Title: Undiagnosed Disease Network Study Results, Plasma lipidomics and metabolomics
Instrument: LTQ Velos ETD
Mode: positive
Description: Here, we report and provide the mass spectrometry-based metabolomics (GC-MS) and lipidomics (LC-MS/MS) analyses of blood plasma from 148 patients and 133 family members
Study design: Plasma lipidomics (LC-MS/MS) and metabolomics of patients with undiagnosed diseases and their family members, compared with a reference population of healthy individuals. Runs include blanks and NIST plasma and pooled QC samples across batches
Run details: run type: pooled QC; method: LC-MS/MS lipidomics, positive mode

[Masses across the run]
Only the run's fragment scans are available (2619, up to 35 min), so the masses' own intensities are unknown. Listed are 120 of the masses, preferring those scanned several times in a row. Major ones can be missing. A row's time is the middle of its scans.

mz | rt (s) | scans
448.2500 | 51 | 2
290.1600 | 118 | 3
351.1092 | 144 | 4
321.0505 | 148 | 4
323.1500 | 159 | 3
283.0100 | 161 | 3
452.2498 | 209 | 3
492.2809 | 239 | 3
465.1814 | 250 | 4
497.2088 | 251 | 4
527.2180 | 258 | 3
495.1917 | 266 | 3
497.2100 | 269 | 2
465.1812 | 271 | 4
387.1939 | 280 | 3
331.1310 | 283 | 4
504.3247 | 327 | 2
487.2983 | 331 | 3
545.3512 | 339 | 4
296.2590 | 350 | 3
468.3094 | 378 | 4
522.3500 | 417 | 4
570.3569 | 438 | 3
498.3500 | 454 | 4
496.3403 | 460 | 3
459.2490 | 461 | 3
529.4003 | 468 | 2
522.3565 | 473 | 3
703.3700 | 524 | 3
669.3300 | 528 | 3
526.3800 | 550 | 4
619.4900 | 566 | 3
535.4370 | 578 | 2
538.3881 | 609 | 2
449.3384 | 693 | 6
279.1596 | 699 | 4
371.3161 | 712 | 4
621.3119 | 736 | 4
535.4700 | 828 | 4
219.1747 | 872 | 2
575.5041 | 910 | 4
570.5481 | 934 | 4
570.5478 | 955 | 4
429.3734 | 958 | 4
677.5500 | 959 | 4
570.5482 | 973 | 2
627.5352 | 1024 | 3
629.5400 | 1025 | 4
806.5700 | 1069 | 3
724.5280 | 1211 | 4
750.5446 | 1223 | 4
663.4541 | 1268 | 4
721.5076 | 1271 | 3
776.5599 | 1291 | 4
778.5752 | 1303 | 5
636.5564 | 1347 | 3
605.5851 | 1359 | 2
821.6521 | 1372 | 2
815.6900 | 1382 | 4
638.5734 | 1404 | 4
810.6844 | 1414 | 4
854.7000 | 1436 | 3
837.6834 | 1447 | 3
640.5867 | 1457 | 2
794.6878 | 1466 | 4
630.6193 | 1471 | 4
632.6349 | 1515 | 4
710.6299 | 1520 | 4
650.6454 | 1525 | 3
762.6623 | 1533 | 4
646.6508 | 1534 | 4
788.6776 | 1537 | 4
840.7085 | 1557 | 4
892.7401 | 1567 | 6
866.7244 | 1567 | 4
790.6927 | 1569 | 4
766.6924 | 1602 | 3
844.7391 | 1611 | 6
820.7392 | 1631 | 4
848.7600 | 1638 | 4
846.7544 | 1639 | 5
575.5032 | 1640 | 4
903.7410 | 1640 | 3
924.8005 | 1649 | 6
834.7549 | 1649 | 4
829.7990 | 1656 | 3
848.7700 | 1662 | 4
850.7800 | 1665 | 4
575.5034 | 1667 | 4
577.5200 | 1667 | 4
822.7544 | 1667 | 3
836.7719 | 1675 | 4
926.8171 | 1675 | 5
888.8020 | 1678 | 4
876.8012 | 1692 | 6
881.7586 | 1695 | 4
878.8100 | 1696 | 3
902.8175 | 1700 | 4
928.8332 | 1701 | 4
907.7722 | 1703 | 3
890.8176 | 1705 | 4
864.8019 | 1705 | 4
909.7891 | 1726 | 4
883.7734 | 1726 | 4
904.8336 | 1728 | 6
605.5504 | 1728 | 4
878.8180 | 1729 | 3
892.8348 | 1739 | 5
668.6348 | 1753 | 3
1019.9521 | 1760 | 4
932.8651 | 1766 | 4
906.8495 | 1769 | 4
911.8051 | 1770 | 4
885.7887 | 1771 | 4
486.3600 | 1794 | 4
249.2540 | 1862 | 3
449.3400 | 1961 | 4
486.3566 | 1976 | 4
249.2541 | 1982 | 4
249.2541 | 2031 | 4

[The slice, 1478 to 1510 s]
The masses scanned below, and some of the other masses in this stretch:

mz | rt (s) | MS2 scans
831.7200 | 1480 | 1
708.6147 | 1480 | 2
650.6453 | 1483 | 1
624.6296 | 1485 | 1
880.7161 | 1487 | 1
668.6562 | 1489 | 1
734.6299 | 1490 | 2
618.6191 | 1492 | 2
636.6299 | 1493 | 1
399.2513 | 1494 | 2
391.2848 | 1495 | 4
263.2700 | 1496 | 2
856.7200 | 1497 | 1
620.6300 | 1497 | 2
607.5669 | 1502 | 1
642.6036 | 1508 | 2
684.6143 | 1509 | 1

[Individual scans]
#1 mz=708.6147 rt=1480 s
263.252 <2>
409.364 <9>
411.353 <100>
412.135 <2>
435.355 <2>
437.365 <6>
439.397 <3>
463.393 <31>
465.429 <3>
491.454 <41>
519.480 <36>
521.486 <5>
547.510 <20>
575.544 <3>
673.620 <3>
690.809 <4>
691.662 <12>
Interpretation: Composition C43H82NO6+; not identified further. A better scan would help confirm this.

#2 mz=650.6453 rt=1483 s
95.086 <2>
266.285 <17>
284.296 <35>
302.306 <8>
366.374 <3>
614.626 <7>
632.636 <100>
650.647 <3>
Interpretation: Tentatively the lipid Cer 42:1;O2 (C42H83NO3, [M+H]+). (p = 0.67).
Assigned peaks: 650.647 = C42H84NO3+ precursor; 632.636 = C42H82NO2+ loss of H2O; 614.626 = C42H80NO+ loss of 2 H2O; 302.306 = C18H40NO2+; 284.296 = C18H38NO+; 266.285 = C18H36N+

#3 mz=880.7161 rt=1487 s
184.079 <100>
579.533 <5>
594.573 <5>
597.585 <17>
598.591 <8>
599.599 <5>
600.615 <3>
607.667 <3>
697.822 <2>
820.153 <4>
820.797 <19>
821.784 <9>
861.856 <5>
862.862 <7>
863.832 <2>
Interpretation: Best ion formula, uncertain: C52H99NO7P+. Some main peaks are unassigned, so the spectrum may be mixed.

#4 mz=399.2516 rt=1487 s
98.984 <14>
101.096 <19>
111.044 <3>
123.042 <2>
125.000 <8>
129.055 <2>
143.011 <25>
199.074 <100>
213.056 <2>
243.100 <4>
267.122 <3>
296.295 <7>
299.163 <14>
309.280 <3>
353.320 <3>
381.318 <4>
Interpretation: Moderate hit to Tri(butoxyethyl)phosphate, CCCCOCCOP(=O)(OCCOCCCC)OCCOCCCC; C18H39O7P as [M+H]+. The formula is firmer than the structure.
Assigned peaks: 299.163 = C12H28O6P+; 243.100 = C8H20O6P+; 199.074 = C6H16O5P+; 143.011 = C2H8O5P+; 125.000 = C2H6O4P+

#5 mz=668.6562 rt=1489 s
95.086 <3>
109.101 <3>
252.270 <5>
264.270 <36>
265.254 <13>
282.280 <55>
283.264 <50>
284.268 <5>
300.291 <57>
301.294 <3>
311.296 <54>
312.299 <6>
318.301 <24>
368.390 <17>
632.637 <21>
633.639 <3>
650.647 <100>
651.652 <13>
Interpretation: Probably Cer 42:0;O3, C42H85NO4, as [M+H]+. (p = 0.75).
Assigned peaks: 650.647 = C42H84NO3+ loss of H2O; 632.637 = C42H82NO2+ loss of 2 H2O; 368.390 = C24H50NO+; 318.301 = C18H40NO3+; 311.296 = C20H39O2+; 300.291 = C18H38NO2+; 283.264 = C18H35O2+; 282.280 = C18H36NO+; 265.254 = C18H33O+; 264.270 = C18H34N+; 252.270 = C17H34N+

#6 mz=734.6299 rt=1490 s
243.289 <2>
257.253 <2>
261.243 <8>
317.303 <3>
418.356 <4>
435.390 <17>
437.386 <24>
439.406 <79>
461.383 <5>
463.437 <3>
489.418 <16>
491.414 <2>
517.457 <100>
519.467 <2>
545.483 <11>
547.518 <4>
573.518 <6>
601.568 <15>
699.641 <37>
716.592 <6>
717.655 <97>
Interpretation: Best ion formula, uncertain: C45H84NO6+. A better scan would help confirm this. Some main peaks are unassigned, so the spectrum may be mixed.

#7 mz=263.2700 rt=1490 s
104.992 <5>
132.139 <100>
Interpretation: Best ion formula, uncertain: C14H35N2O2+. (p = 0.74).
Assigned peaks: 132.139 = C7H18NO+

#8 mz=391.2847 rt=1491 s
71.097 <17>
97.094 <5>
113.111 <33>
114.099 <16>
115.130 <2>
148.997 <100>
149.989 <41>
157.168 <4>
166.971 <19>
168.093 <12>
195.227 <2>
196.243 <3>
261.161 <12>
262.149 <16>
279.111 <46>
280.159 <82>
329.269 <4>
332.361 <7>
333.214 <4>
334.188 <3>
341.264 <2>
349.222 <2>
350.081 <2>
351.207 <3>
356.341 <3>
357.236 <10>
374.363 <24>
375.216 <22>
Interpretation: Best ion formula, uncertain: C24H39O4+. A better scan would help confirm this. Some main peaks are unassigned, so the spectrum may be mixed.

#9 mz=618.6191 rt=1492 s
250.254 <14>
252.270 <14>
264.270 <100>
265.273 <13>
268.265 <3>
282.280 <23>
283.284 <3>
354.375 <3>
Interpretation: [M+H-H2O]+ of Cer 18:1;O2/23:0, C41H81NO3 (rule-based lipid annotation). Double-bond positions are not determined.
Assigned peaks: 282.280 = C18H36NO+; 264.270 = C18H34N+; 252.270 = C17H34N+; 250.254 = C17H32N+

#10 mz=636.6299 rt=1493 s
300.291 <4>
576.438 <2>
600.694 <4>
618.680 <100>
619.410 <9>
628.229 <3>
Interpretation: Best ion formula, uncertain: C41H82NO3+. Some main peaks are unassigned, so the spectrum may be mixed.

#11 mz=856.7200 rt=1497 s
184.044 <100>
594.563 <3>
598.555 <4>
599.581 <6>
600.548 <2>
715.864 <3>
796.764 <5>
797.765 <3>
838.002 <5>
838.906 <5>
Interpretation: Best ion formula, uncertain: C50H99NO7P+. A better scan would help confirm this. (p = 0.74)

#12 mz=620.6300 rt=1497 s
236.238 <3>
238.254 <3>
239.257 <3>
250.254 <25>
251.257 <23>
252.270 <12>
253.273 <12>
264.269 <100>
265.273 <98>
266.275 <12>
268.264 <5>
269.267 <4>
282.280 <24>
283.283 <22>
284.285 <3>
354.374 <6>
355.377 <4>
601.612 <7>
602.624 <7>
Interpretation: Likely inorganic or metal-containing ion. A better scan would help confirm this. (p = 0.78)

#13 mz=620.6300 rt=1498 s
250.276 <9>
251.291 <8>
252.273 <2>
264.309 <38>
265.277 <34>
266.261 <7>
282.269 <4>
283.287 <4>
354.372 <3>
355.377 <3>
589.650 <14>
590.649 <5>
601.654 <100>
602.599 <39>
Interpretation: Likely inorganic or metal-containing ion. A better scan would help confirm this. (p = 0.78)

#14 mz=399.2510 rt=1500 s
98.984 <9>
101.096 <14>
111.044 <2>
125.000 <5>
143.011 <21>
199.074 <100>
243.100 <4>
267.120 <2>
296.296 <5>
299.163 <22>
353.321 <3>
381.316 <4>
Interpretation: Tentative: Tri(butoxyethyl)phosphate (C18H39O7P, [M+H]+), CCCCOCCOP(=O)(OCCOCCCC)OCCOCCCC, or a close isomer.
Assigned peaks: 299.163 = C12H28O6P+; 243.100 = C8H20O6P+; 199.074 = C6H16O5P+; 143.011 = C2H8O5P+; 125.000 = C2H6O4P+; 101.096 = C6H13O+; 98.984 = H4O4P+

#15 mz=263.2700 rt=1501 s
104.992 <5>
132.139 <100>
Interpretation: Best ion formula, uncertain: C14H35N2O2+. (p = 0.74).
Assigned peaks: 132.139 = C7H18NO+

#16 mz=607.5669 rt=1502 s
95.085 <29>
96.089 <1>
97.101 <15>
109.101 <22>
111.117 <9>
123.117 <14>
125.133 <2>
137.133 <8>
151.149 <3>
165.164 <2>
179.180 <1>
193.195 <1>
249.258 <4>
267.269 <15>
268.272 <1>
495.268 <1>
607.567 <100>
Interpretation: Composition C39H75O4+; not identified further. (p = 1.00).
Assigned peaks: 607.567 = C39H75O4+ precursor; 267.269 = C18H35O+; 249.258 = C18H33+; 193.195 = C14H25+; 165.164 = C12H21+; 151.149 = C11H19+; 137.133 = C10H17+; 125.133 = C9H17+; 123.117 = C9H15+; 111.117 = C8H15+; 109.101 = C8H13+; 97.101 = C7H13+; 95.085 = C7H11+

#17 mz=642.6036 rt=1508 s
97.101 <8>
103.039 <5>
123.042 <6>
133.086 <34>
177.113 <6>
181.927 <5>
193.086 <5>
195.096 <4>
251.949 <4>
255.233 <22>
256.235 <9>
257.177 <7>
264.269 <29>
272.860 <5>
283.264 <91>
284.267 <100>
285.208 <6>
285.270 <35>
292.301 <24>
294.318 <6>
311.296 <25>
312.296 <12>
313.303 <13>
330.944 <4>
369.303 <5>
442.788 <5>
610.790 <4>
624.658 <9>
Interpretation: Composition C39H80NO5+; not identified further. (p = 0.94).
Assigned peaks: 311.296 = C20H39O2+; 292.301 = C20H38N+; 283.264 = C18H35O2+; 264.269 = C18H34N+; 255.233 = C16H31O2+; 103.039 = C4H7O3+; 97.101 = C7H13+

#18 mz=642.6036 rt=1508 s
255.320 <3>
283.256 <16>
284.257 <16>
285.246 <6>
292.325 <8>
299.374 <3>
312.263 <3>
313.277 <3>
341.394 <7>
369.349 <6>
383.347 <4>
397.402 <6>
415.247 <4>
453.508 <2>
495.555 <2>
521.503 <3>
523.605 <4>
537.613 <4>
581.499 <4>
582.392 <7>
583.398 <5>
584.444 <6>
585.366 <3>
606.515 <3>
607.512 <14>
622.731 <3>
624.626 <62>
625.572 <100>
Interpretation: Best ion formula, uncertain: C39H80NO5+.

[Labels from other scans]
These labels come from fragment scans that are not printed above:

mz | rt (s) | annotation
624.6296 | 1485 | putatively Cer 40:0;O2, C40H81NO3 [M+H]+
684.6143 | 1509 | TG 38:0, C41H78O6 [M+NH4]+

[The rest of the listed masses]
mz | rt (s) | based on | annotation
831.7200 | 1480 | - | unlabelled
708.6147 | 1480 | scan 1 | probably C43H82NO6+
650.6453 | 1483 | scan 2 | tentatively Cer 42:1;O2, C42H83NO3 [M+H]+
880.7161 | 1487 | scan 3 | tentatively C52H99NO7P+ (the spectrum may be mixed)
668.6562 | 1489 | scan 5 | likely Cer 42:0;O3, C42H85NO4 [M+H]+
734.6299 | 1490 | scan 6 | tentatively C45H84NO6+ (the spectrum may be mixed)
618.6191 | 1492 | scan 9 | Cer 18:1;O2/23:0, C41H81NO3 [M+H-H2O]+
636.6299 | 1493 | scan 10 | tentatively C41H82NO3+ (the spectrum may be mixed)
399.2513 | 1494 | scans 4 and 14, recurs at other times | tentatively Tri(butoxyethyl)phosphate or an isomer, C18H39O7P [M+H]+, usually a lab contaminant (perhaps background, or a peak's tail)
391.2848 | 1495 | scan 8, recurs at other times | tentatively C24H39O4+ (the spectrum may be mixed) (perhaps background, or a peak's tail)
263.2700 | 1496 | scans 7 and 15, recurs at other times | tentatively C14H35N2O2+ (perhaps background, or a peak's tail)
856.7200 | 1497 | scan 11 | tentatively C50H99NO7P+
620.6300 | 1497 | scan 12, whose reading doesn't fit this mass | unlabelled
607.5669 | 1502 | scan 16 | C39H75O4+
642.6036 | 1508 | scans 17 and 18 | C39H80NO5+